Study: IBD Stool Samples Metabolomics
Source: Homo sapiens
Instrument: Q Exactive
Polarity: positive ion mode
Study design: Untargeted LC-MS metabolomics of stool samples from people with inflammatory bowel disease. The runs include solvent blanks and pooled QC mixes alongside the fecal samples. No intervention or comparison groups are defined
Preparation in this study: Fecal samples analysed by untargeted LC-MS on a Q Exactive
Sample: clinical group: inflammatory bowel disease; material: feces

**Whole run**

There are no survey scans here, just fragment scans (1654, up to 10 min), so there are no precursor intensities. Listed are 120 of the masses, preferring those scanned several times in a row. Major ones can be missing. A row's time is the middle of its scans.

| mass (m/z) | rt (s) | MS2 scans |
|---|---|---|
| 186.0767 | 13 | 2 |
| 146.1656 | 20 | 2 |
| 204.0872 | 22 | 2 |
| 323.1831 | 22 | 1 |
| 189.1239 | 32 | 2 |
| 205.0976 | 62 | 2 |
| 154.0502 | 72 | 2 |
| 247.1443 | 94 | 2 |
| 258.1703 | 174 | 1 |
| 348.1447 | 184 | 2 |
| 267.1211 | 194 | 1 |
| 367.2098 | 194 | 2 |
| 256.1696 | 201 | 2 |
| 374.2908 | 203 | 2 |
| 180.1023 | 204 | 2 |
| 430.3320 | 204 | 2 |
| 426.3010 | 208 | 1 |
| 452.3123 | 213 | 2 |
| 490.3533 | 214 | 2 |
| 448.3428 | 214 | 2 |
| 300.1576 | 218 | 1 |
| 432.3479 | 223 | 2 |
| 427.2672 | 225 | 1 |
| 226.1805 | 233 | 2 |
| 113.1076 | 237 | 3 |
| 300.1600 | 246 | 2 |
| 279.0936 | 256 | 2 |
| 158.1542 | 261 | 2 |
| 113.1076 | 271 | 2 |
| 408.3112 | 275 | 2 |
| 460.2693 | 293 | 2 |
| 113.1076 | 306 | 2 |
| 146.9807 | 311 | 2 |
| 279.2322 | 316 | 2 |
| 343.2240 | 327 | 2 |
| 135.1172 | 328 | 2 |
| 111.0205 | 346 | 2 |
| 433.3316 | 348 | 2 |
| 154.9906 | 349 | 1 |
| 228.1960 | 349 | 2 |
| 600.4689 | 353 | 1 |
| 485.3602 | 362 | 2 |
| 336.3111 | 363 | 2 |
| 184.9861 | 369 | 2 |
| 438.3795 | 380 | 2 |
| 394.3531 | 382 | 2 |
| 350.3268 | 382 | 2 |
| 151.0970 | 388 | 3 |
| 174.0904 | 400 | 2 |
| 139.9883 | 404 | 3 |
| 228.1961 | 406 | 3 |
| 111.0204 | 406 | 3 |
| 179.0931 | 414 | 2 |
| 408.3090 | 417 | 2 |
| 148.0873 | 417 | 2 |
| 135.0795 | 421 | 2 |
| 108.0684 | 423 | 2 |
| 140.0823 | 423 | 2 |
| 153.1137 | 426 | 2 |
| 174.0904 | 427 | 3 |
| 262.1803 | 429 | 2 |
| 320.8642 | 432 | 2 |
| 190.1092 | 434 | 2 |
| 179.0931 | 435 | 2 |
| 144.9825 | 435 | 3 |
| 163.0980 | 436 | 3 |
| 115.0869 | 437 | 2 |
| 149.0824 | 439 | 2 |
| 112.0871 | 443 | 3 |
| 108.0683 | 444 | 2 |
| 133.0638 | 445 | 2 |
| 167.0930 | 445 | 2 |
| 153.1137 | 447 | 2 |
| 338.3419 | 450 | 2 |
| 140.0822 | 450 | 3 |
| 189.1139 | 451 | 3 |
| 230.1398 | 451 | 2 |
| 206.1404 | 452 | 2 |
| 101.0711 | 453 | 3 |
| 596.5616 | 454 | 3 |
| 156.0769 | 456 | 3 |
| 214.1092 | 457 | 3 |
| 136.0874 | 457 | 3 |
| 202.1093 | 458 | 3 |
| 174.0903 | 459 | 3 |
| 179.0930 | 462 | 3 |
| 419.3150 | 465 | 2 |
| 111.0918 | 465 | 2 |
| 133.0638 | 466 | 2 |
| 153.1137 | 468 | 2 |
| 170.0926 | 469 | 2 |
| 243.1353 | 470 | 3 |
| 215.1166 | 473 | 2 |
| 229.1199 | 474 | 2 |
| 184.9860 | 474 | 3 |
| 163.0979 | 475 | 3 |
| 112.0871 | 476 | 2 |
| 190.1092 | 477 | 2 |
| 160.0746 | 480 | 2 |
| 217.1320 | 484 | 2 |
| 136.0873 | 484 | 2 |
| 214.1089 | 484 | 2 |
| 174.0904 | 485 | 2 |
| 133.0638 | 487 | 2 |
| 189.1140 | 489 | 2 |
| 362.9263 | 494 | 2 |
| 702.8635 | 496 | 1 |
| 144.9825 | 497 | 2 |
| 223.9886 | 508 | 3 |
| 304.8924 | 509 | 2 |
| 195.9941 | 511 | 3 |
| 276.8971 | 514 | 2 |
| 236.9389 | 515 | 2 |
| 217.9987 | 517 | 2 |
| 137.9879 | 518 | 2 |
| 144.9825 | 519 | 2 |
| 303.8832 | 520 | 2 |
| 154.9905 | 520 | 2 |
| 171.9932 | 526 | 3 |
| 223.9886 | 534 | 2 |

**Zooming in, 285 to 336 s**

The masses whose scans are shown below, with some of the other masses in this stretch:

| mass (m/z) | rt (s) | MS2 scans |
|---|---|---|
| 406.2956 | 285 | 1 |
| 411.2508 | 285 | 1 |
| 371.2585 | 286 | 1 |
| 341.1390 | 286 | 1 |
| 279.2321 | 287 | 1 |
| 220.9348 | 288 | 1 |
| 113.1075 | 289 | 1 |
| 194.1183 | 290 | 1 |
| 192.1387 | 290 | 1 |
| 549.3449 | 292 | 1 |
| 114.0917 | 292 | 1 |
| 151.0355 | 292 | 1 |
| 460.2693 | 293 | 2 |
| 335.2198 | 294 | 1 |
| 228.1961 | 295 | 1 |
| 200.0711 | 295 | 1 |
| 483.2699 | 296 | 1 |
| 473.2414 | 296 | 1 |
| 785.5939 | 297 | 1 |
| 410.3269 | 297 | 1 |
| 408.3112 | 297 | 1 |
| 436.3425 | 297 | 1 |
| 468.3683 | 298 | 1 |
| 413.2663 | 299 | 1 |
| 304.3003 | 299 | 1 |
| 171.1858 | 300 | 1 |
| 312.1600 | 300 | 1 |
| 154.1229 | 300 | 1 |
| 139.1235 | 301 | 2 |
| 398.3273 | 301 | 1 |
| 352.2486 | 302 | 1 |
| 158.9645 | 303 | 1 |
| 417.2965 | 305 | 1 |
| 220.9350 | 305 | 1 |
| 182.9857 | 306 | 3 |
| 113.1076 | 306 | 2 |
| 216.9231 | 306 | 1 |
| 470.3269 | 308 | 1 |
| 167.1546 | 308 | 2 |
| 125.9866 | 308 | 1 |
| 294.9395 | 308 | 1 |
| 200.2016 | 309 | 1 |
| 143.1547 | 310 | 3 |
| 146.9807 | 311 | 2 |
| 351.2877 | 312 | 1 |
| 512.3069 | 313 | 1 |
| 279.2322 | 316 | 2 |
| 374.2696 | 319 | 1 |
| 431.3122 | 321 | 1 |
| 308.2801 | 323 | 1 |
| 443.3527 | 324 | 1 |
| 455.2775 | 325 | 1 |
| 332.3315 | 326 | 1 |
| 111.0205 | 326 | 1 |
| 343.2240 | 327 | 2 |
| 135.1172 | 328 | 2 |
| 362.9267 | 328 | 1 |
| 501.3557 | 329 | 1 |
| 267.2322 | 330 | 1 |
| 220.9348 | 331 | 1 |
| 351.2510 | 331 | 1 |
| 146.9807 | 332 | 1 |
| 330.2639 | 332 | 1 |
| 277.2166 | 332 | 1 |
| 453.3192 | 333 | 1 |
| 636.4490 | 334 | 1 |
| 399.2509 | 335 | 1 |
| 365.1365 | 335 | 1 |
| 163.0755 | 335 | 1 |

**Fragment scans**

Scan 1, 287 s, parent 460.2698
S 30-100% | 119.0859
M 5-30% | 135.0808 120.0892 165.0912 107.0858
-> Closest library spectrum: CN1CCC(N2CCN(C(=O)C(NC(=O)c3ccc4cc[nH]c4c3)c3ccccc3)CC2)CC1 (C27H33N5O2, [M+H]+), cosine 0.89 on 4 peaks; too weak to name it. Candidate ion formulas, none certain: C26H38NO6+ 0.84. Assuming C26H38NO6+: fragment formulas: 165.0912 C10H13O2+, 135.0808 C9H11O+, 119.0859 C9H11+, 107.0858 C8H11+.

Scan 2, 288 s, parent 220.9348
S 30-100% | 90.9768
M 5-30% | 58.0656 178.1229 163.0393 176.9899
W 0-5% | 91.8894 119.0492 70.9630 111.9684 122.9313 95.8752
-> Reads as inorganic or metal-containing ion. This scan alone may not settle the call.

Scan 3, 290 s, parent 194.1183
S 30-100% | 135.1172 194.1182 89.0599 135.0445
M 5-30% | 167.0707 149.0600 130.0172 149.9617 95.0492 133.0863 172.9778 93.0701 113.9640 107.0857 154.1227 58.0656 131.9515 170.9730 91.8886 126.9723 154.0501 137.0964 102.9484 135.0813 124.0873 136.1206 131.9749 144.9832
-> Best ion formula, uncertain: C11H16NO2+. This scan alone may not settle the call.
Assigned peaks:
- m/z 194.1182 C11H16NO2+ precursor
- m/z 149.0600 C9H9O2+ (loss of C2H7N)
- m/z 137.0964 C9H13O+ (loss of C2H3NO)
- m/z 135.1172 C10H15+ (loss of CHNO2)
- m/z 135.0813 C9H11O+ (loss of C2H5NO)
- m/z 135.0445 C8H7O2+ (loss of C3H9N)
- m/z 107.0857 C8H11+ (loss of C3H5NO2)
- m/z 95.0492 C6H7O+ (loss of C5H9NO)
- m/z 93.0701 C7H9+ (loss of C4H7NO2)
- m/z 58.0656 C3H8N+ (loss of C8H8O2)
Candidates, with the chance of each:
- (3-carboxyphenyl)methyl-trimethylazanium, C[N+](C)(C)Cc1cccc(C(=O)O)c1 as [M]+ (0.24)
- (4-carboxyphenyl)methyl-trimethylazanium, C[N+](C)(C)Cc1ccc(C(=O)O)cc1 as [M]+ (0.13)
- 1,3-Benzodioxolylbutanamine, CCC(N)Cc1ccc2c(c1)OCO2 as [M+H]+ (0.05)
- other (0.58)

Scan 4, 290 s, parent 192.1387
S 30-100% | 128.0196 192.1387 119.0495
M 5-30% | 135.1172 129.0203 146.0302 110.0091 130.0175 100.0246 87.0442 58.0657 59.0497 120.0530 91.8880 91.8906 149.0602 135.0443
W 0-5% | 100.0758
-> Best ion formula, uncertain: C12H18NO+. Much of the strong signal is not assigned to this ion.

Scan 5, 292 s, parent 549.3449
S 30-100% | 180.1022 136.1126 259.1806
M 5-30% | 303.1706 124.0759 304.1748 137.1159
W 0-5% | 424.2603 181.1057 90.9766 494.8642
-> By mass alone: 136.1126 C9H14N+, 124.0759 C7H10NO+.

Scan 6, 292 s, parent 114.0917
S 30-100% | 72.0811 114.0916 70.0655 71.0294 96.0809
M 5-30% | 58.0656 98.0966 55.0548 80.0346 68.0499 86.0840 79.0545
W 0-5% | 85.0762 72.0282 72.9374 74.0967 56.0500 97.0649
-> Likely formula C6H11NO ([M+H]+, ion C6H12NO+).
Assigned peaks:
- m/z 114.0916 C6H12NO+ precursor
- m/z 97.0649 C6H9O+ (loss of NH3)
- m/z 96.0809 C6H10N+ (loss of H2O)
- m/z 79.0545 C6H7+ (loss of H2O + NH3)
- m/z 72.0811 C4H10N+ (loss of C2H2O)
- m/z 70.0655 C4H8N+ (loss of C2H4O)
- m/z 68.0499 C4H6N+ (loss of C2H6O)
- m/z 58.0656 C3H8N+ (loss of C3H4O)
- m/z 56.0500 C3H6N+ (loss of C3H6O)
- m/z 55.0548 C4H7+ (loss of C2H5NO)
Candidates for C6H11NO [M+H]+, with the chance of each:
- 3-iminohexan-2-one, CCCC(=N)C(C)=O (0.08)
- 2-Acetylpyrrolidine, CC(=O)C1CCCN1 (0.05)
- 5-iminohexan-2-one, CC(=N)CCC(C)=O (0.03)
- other (0.84)

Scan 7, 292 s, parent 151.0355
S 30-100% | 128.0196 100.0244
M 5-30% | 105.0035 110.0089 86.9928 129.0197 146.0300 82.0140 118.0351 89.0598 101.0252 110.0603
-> Probably not a sample metabolite as such: magnesium adduct ion, MgC5H7N2O2+.

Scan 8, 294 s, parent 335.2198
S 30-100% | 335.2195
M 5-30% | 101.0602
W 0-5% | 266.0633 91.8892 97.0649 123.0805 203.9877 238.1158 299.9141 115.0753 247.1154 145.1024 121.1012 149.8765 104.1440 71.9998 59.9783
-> Best ion formula, uncertain: C18H32NaO4+. This scan alone may not settle the call.

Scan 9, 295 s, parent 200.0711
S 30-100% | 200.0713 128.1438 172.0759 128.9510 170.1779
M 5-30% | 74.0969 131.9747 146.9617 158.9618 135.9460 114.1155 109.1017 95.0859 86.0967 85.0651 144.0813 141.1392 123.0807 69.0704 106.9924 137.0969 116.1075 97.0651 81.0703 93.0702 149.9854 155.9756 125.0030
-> Best ion formula, uncertain: C12H10NO2+. This spectrum alone may not be enough to confirm it. Much of the strong signal is not assigned to this ion.

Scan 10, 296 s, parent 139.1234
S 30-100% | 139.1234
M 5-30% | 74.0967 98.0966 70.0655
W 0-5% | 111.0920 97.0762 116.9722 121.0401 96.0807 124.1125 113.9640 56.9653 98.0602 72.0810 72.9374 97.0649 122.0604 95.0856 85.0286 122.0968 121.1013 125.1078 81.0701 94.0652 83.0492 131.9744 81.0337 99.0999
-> Best ion formula, uncertain: C8H15N2+. This scan alone may not settle the call.
Assigned peaks:
- m/z 139.1234 C8H15N2+ precursor
- m/z 125.1078 C7H13N2+ (loss of CH2)
- m/z 122.0968 C8H12N+ (loss of NH3)
- m/z 111.0920 C6H11N2+ (loss of C2H4)
- m/z 98.0966 C6H12N+ (loss of C2H3N)
- m/z 97.0762 C5H9N2+ (loss of C3H6)
- m/z 96.0807 C6H10N+ (loss of C2H5N)
- m/z 95.0856 C7H11+ (loss of CH4N2)
- m/z 94.0652 C6H8N+ (loss of C2H7N)
- m/z 81.0701 C6H9+ (loss of C2H6N2)
- m/z 74.0967 C4H12N+ (loss of C4H3N)
- m/z 72.0810 C4H10N+ (loss of C4H5N)
- m/z 70.0655 C4H8N+ (loss of C4H7N)

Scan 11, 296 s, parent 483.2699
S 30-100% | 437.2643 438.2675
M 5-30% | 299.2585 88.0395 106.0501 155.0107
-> Losses from the precursor: CH2O2 to 437.2643. By mass alone: 106.0501 C3H8NO3+, 88.0395 C3H6NO2+.

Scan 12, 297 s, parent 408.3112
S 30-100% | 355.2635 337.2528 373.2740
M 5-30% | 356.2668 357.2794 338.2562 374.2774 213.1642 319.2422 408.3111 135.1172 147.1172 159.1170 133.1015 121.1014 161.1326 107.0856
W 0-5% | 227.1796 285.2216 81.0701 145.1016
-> Tentatively 7alpha-hydroxy-3-oxo-5beta-cholan-24-oate, CC(CCC(=O)O)C1CCC2C3C(O)CC4CC(=O)CCC4(C)C3CCC12C or a related isomer (C24H38O4, [M+NH4]+). Class: Steroids and steroid derivatives.
Assigned peaks:
- m/z 408.3111 C24H42NO4+ precursor
- m/z 373.2740 C24H37O3+ (loss of H2O + NH3)
- m/z 355.2635 C24H35O2+ (loss of 2 H2O + NH3)
- m/z 337.2528 C24H33O+
- m/z 319.2422 C24H31+
- m/z 213.1642 C16H21+
- m/z 161.1326 C12H17+
- m/z 159.1170 C12H15+
- m/z 147.1172 C11H15+
- m/z 145.1016 C11H13+
- m/z 135.1172 C10H15+
- m/z 133.1015 C10H13+
- m/z 121.1014 C9H13+
- m/z 107.0856 C8H11+
- m/z 81.0701 C6H9+
Candidates for C24H38O4 [M+NH4]+, with the chance of each:
- 7alpha-hydroxy-3-oxo-5beta-cholan-24-oate, CC(CCC(=O)O)C1CCC2C3C(O)CC4CC(=O)CCC4(C)C3CCC12C (0.42)
- 12alpha-hydroxy-3-oxo-5beta-cholan-24-oate, CC(CCC(=O)O)C1CCC2C3CCC4CC(=O)CCC4(C)C3CC(O)C12C (0.24)
- 3beta-Hydroxy-11-oxo-5beta-cholan-24-oic Acid, CC(CCC(=O)O)C1CCC2C3CCC4CC(O)CCC4(C)C3C(=O)CC12C (0.06)
- CC(CCC(=O)O)C1CCC2C3CC(=O)C4CC(O)CCC4(C)C3CCC12C (0.05)
- other (0.23)

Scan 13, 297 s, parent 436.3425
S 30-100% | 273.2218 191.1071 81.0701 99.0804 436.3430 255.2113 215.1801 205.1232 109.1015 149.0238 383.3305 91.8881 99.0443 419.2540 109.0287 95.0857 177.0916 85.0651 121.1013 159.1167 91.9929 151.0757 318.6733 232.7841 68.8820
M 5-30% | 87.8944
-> Best ion formula, uncertain: C26H46NO4+.
Assigned peaks:
- m/z 436.3430 C26H46NO4+ precursor
- m/z 273.2218 C19H29O+ (loss of C7H17NO3)
- m/z 215.1801 C16H23+
- m/z 205.1232 C13H17O2+
- m/z 191.1071 C12H15O2+
- m/z 177.0916 C11H13O2+
- m/z 159.1167 C12H15+
- m/z 151.0757 C9H11O2+
- m/z 149.0238 C8H5O3+
- m/z 121.1013 C9H13+
- m/z 109.1015 C8H13+
- m/z 109.0287 C6H5O2+
- m/z 99.0804 C6H11O+
- m/z 99.0443 C5H7O2+
- m/z 95.0857 C7H11+
- m/z 85.0651 C5H9O+
- m/z 81.0701 C6H9+
Candidates for C26H42O4 [M+NH4]+, with the chance of each:
- Maxacalcitol, C=C1C(=CC=C2CCCC3(C)C2CCC3C(C)OCCC(C)(C)O)CC(O)CC1O (0.26)
- CCCCCCOC(=O)OC1CCC2C3CCC4CC(O)C=CC4(C)C3CCC12C (0.03)
- CCCCOC(=O)OC1CCC2C3CCC4CC(OCC)C=CC4(C)C3CCC12C (0.03)
- other (0.68)

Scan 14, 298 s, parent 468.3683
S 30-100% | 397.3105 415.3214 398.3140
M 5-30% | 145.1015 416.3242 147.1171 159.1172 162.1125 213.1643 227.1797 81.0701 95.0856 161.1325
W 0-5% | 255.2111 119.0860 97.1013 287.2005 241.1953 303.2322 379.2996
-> Likely trihydroxycholestanoic acid, CC(CCCC(C)C1CCC2C3C(O)CC4CC(O)CCC4(C)C3CC(O)C12C)C(=O)O (C27H46O5, [M+NH4]+).
Assigned peaks:
- m/z 415.3214 C27H43O3+ (loss of 2 H2O + NH3)
- m/z 397.3105 C27H41O2+
- m/z 379.2996 C27H39O+
- m/z 255.2111 C19H27+
- m/z 241.1953 C18H25+
- m/z 227.1797 C17H23+
- m/z 213.1643 C16H21+
- m/z 162.1125 C7H16NO3+
- m/z 161.1325 C12H17+
- m/z 159.1172 C12H15+
- m/z 147.1171 C11H15+
- m/z 145.1015 C11H13+
- m/z 119.0860 C9H11+
- m/z 97.1013 C7H13+
- m/z 95.0856 C7H11+
- m/z 81.0701 C6H9+
Candidates for C27H46O5 [M+NH4]+, with the chance of each:
- trihydroxycholestanoic acid, CC(CCCC(C)C1CCC2C3C(O)CC4CC(O)CCC4(C)C3CC(O)C12C)C(=O)O (0.76)
- CC(CCCC(C)C1CC(O)C2C3C(O)CC4CC(O)CCC4(C)C3CCC12C)C(=O)O (0.03)
- other (0.21)

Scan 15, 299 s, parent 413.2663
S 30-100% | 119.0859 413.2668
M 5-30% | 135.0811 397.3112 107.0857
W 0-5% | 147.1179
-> Elutes with scan 12, and the two masses fit one molecule, C24H38O4, as [M+NH4]+ there and [M+Na]+ here. Tentatively 7alpha-hydroxy-3-oxo-5beta-cholan-24-oate, CC(CCC(=O)O)C1CCC2C3C(O)CC4CC(=O)CCC4(C)C3CCC12C or a related isomer (C24H38O4, [M+Na]+).
Assigned peaks:
- m/z 413.2668 C24H38NaO4+ precursor
- m/z 147.1179 C11H15+
- m/z 135.0811 C9H11O+
- m/z 119.0859 C9H11+
- m/z 107.0857 C8H11+
Candidates for C24H38O4 [M+Na]+, with the chance of each:
- 7alpha-hydroxy-3-oxo-5beta-cholan-24-oate, CC(CCC(=O)O)C1CCC2C3C(O)CC4CC(=O)CCC4(C)C3CCC12C (0.26)
- CC(CCC(=O)O)C1CCC2C3CC(=O)C4CC(O)CCC4(C)C3CCC12C (0.17)
- Apocholic acid, CC(CCC(=O)O)C1CCC2=C3CCC4CC(O)CCC4(C)C3CC(O)C21C (0.13)
- 3beta-Hydroxy-11-oxo-5beta-cholan-24-oic Acid, CC(CCC(=O)O)C1CCC2C3CCC4CC(O)CCC4(C)C3C(=O)CC12C (0.07)
- other (0.37)

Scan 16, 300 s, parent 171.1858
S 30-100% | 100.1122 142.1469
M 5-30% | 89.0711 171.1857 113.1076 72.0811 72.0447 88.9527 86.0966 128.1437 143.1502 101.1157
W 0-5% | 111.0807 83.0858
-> Likely formula C10H22N2 ([M+H]+, ion C10H23N2+).
Assigned peaks:
- m/z 171.1857 C10H23N2+ precursor
- m/z 128.1437 C8H18N+ (loss of C2H5N)
- m/z 113.1076 C6H13N2+ (loss of C4H10)
- m/z 100.1122 C6H14N+ (loss of C4H9N)
- m/z 86.0966 C5H12N+ (loss of C5H11N)
- m/z 83.0858 C6H11+ (loss of C4H12N2)
- m/z 72.0811 C4H10N+ (loss of C6H13N)
Candidates for C10H22N2 [M+H]+, with the chance of each:
- N,N,N',N'-tetraethylethene-1,2-diamine, CCN(C=CN(CC)CC)CC (0.17)
- other (0.83)

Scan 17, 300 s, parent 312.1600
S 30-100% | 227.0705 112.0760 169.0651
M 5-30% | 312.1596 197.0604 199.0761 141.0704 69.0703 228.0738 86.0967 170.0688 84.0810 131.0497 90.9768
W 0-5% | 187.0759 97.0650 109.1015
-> Likely Piperettine, O=C(C=CC=CC=Cc1ccc2c(c1)OCO2)N1CCCCC1 (C19H21NO3, [M+H]+). Class: Benzodioxoles.
Assigned peaks:
- m/z 312.1596 C19H22NO3+ precursor
- m/z 227.0705 C14H11O3+ (*C(=O)C=CC=CC=Cc1ccc2c(c1)OCO2)
- m/z 199.0761 C13H11O2+ (*C=CC=CC=Cc1ccc2c(c1)OCO2)
- m/z 197.0604 C13H9O2+ (loss of C6H13NO)
- m/z 187.0759 C12H11O2+ (loss of C7H11NO)
- m/z 169.0651 C12H9O+ (loss of C7H13NO2)
- m/z 141.0704 C11H9+ (loss of C8H13NO3)
- m/z 131.0497 C9H7O+ (loss of C10H15NO2)
- m/z 112.0760 C6H10NO+ (*C(=O)N1CCCCC1)
- m/z 109.1015 C8H13+
- m/z 97.0650 C6H9O+
- m/z 86.0967 C5H12N+ (*N1CCCCC1)
- m/z 84.0810 C5H10N+ tetrahydropyridinium (piperidine type)
- m/z 69.0703 C5H9+
Candidates for C19H21NO3 [M+H]+, with the chance of each:
- Piperettine, O=C(C=CC=CC=Cc1ccc2c(c1)OCO2)N1CCCCC1 (0.71)
- other (0.29)

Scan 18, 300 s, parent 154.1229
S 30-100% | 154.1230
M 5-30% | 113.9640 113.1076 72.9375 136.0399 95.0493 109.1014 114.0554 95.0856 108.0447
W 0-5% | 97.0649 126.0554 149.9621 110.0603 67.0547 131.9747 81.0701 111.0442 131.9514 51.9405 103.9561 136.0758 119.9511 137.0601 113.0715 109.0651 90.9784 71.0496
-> Composition C9H16NO+; not identified further. This scan alone may not settle the call.

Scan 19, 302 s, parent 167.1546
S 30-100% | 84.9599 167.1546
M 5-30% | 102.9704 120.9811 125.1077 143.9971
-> Best ion formula, uncertain: C10H19N2+. This spectrum alone may not be enough to confirm it. Much of the strong signal is not assigned to this ion.

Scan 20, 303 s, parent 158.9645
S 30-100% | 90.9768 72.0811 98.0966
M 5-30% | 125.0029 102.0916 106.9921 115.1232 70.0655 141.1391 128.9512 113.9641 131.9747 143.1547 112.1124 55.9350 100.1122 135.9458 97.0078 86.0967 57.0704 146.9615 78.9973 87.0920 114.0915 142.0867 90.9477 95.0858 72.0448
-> Unknown.

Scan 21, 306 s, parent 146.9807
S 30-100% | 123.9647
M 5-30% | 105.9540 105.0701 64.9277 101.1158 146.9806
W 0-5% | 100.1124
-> Reads as inorganic or metal-containing ion.

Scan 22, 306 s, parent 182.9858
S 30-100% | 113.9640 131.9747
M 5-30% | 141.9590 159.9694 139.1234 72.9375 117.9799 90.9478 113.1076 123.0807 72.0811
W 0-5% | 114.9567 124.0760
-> Reads as inorganic or metal-containing ion.

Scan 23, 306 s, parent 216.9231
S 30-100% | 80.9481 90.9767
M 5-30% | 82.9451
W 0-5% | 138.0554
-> Probably not a sample metabolite as such: salt cluster ion, C2O2ClF3Na3+.

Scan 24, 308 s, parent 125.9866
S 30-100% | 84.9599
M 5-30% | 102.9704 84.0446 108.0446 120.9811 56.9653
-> Probably not a sample metabolite as such: calcium adduct ion, CaC3H4NO2+.

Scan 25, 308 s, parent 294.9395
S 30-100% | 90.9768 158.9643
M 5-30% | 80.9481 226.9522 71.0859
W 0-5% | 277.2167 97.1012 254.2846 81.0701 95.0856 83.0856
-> Reads as salt cluster ion.

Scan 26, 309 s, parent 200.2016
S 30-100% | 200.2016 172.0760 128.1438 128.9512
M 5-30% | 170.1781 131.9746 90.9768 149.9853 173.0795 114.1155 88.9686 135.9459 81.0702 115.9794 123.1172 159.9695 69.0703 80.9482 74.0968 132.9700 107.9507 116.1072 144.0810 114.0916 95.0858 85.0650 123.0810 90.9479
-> Best ion formula, uncertain: C12H26NO+. This scan alone may not settle the call. Much of the strong signal is not assigned to this ion.

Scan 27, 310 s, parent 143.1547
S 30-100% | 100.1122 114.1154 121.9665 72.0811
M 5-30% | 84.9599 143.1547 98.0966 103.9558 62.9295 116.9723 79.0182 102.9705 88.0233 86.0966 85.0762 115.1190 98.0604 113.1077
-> Likely formula C8H18N2 ([M+H]+, ion C8H19N2+).
Assigned peaks:
- m/z 143.1547 C8H19N2+ precursor
- m/z 113.1077 C6H13N2+ (loss of C2H6)
- m/z 100.1122 C6H14N+ (loss of C2H5N)
- m/z 98.0966 C6H12N+ (loss of C2H7N)
- m/z 86.0966 C5H12N+ (loss of C3H7N)
- m/z 85.0762 C4H9N2+ (loss of C4H10)
- m/z 72.0811 C4H10N+ (loss of C4H9N)

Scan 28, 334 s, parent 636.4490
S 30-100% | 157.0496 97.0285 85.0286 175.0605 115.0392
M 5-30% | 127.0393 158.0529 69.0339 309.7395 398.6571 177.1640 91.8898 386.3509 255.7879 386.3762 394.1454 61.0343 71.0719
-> By mass alone: 157.0496 C7H9O4+, 127.0393 C6H7O3+, 115.0392 C5H7O3+, 97.0285 C5H5O2+, 85.0286 C4H5O2+, 69.0339 C4H5O+.

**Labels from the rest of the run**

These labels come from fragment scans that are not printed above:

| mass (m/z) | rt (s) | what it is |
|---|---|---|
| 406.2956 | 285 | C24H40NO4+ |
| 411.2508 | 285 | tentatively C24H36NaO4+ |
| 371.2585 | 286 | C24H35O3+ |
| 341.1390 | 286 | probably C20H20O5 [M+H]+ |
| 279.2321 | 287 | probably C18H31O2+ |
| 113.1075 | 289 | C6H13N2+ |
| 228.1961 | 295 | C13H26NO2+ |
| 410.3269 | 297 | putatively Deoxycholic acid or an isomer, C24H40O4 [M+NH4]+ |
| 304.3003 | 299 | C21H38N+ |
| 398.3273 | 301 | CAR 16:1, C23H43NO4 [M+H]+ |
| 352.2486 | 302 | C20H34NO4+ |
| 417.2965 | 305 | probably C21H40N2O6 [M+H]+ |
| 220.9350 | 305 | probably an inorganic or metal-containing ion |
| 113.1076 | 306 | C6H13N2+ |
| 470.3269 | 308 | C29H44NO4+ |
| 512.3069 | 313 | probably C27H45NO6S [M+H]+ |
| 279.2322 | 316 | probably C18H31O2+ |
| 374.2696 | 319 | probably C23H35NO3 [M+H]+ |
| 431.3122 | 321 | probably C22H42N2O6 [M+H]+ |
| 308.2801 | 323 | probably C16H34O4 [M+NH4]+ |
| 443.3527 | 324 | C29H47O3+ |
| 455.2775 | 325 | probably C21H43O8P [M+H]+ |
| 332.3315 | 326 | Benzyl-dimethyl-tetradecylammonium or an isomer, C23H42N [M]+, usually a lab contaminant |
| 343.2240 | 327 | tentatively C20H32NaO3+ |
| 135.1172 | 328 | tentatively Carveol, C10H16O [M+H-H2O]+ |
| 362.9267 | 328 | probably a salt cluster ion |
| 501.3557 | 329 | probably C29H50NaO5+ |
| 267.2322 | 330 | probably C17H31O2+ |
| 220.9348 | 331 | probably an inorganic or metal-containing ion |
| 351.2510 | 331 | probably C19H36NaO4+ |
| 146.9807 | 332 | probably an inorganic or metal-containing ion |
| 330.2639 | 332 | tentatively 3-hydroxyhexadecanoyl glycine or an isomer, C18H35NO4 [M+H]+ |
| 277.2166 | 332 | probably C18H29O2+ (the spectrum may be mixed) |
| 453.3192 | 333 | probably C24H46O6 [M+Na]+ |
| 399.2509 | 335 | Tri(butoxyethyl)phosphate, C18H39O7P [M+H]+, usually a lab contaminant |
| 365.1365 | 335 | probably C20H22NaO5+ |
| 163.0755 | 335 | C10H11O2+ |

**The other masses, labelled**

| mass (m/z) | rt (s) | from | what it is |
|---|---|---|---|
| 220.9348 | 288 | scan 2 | probably an inorganic or metal-containing ion |
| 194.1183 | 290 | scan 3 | tentatively C11H16NO2+ |
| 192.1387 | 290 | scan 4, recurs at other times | tentatively C12H18NO+ (the spectrum may be mixed) (perhaps background, or a peak's tail) |
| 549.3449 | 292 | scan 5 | not assigned |
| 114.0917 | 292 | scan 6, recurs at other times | probably C6H11NO [M+H]+ (perhaps background, or a peak's tail) |
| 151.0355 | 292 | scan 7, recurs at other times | probably a magnesium adduct ion (perhaps background, or a peak's tail) |
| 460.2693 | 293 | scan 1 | not assigned |
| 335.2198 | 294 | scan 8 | tentatively C18H32NaO4+ |
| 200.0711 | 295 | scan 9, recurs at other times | tentatively C12H10NO2+ (the spectrum may be mixed) (perhaps background, or a peak's tail) |
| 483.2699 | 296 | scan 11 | not assigned |
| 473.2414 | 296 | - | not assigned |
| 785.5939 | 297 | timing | probably [2M+H]+ of the molecule that gives 410.3269 (putatively Deoxycholic acid or an isomer) |
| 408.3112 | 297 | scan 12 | tentatively 7alpha-hydroxy-3-oxo-5beta-cholan-24-oate or an isomer, C24H38O4 [M+NH4]+ |
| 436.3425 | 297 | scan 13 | tentatively C26H46NO4+ |
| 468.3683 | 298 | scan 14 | likely trihydroxycholestanoic acid, C27H46O5 [M+NH4]+ |
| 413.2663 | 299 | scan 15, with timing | probably [M+Na]+ of the molecule that gives 408.3112 (tentatively 7alpha-hydroxy-3-oxo-5beta-cholan-24-oate or an isomer) |
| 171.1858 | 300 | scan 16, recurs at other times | probably C10H22N2 [M+H]+ (perhaps background, or a peak's tail) |
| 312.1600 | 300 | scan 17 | likely Piperettine, C19H21NO3 [M+H]+ |
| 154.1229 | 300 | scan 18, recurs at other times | probably C9H16NO+ (perhaps background, or a peak's tail) |
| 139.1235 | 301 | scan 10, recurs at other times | tentatively C8H15N2+ (perhaps background, or a peak's tail) |
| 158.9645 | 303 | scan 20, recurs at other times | not assigned (perhaps background, or a peak's tail) |
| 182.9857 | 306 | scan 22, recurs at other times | probably an inorganic or metal-containing ion (perhaps background, or a peak's tail) |
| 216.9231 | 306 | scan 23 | probably a salt cluster ion |
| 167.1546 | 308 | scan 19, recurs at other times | tentatively C10H19N2+ (the spectrum may be mixed) (perhaps background, or a peak's tail) |
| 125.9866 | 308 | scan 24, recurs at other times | probably a calcium adduct ion (perhaps background, or a peak's tail) |
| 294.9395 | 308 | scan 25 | probably a salt cluster ion |
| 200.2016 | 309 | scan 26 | tentatively C12H26NO+ (the spectrum may be mixed) |
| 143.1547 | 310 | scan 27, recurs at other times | probably C8H18N2 [M+H]+ (perhaps background, or a peak's tail) |
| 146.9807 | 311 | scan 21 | probably an inorganic or metal-containing ion |
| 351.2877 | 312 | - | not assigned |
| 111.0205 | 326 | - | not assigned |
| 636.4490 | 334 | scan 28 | not assigned |

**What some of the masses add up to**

- At 297 s, 2 masses probably come from one molecule, putatively Deoxycholic acid or an isomer (C24H40O4): 410.3269 [M+NH4]+ and 785.5939 [2M+H]+.
- At 297 s, 2 masses probably come from one molecule, tentatively 7alpha-hydroxy-3-oxo-5beta-cholan-24-oate or an isomer (C24H38O4): 408.3112 [M+NH4]+ and 413.2663 [M+Na]+.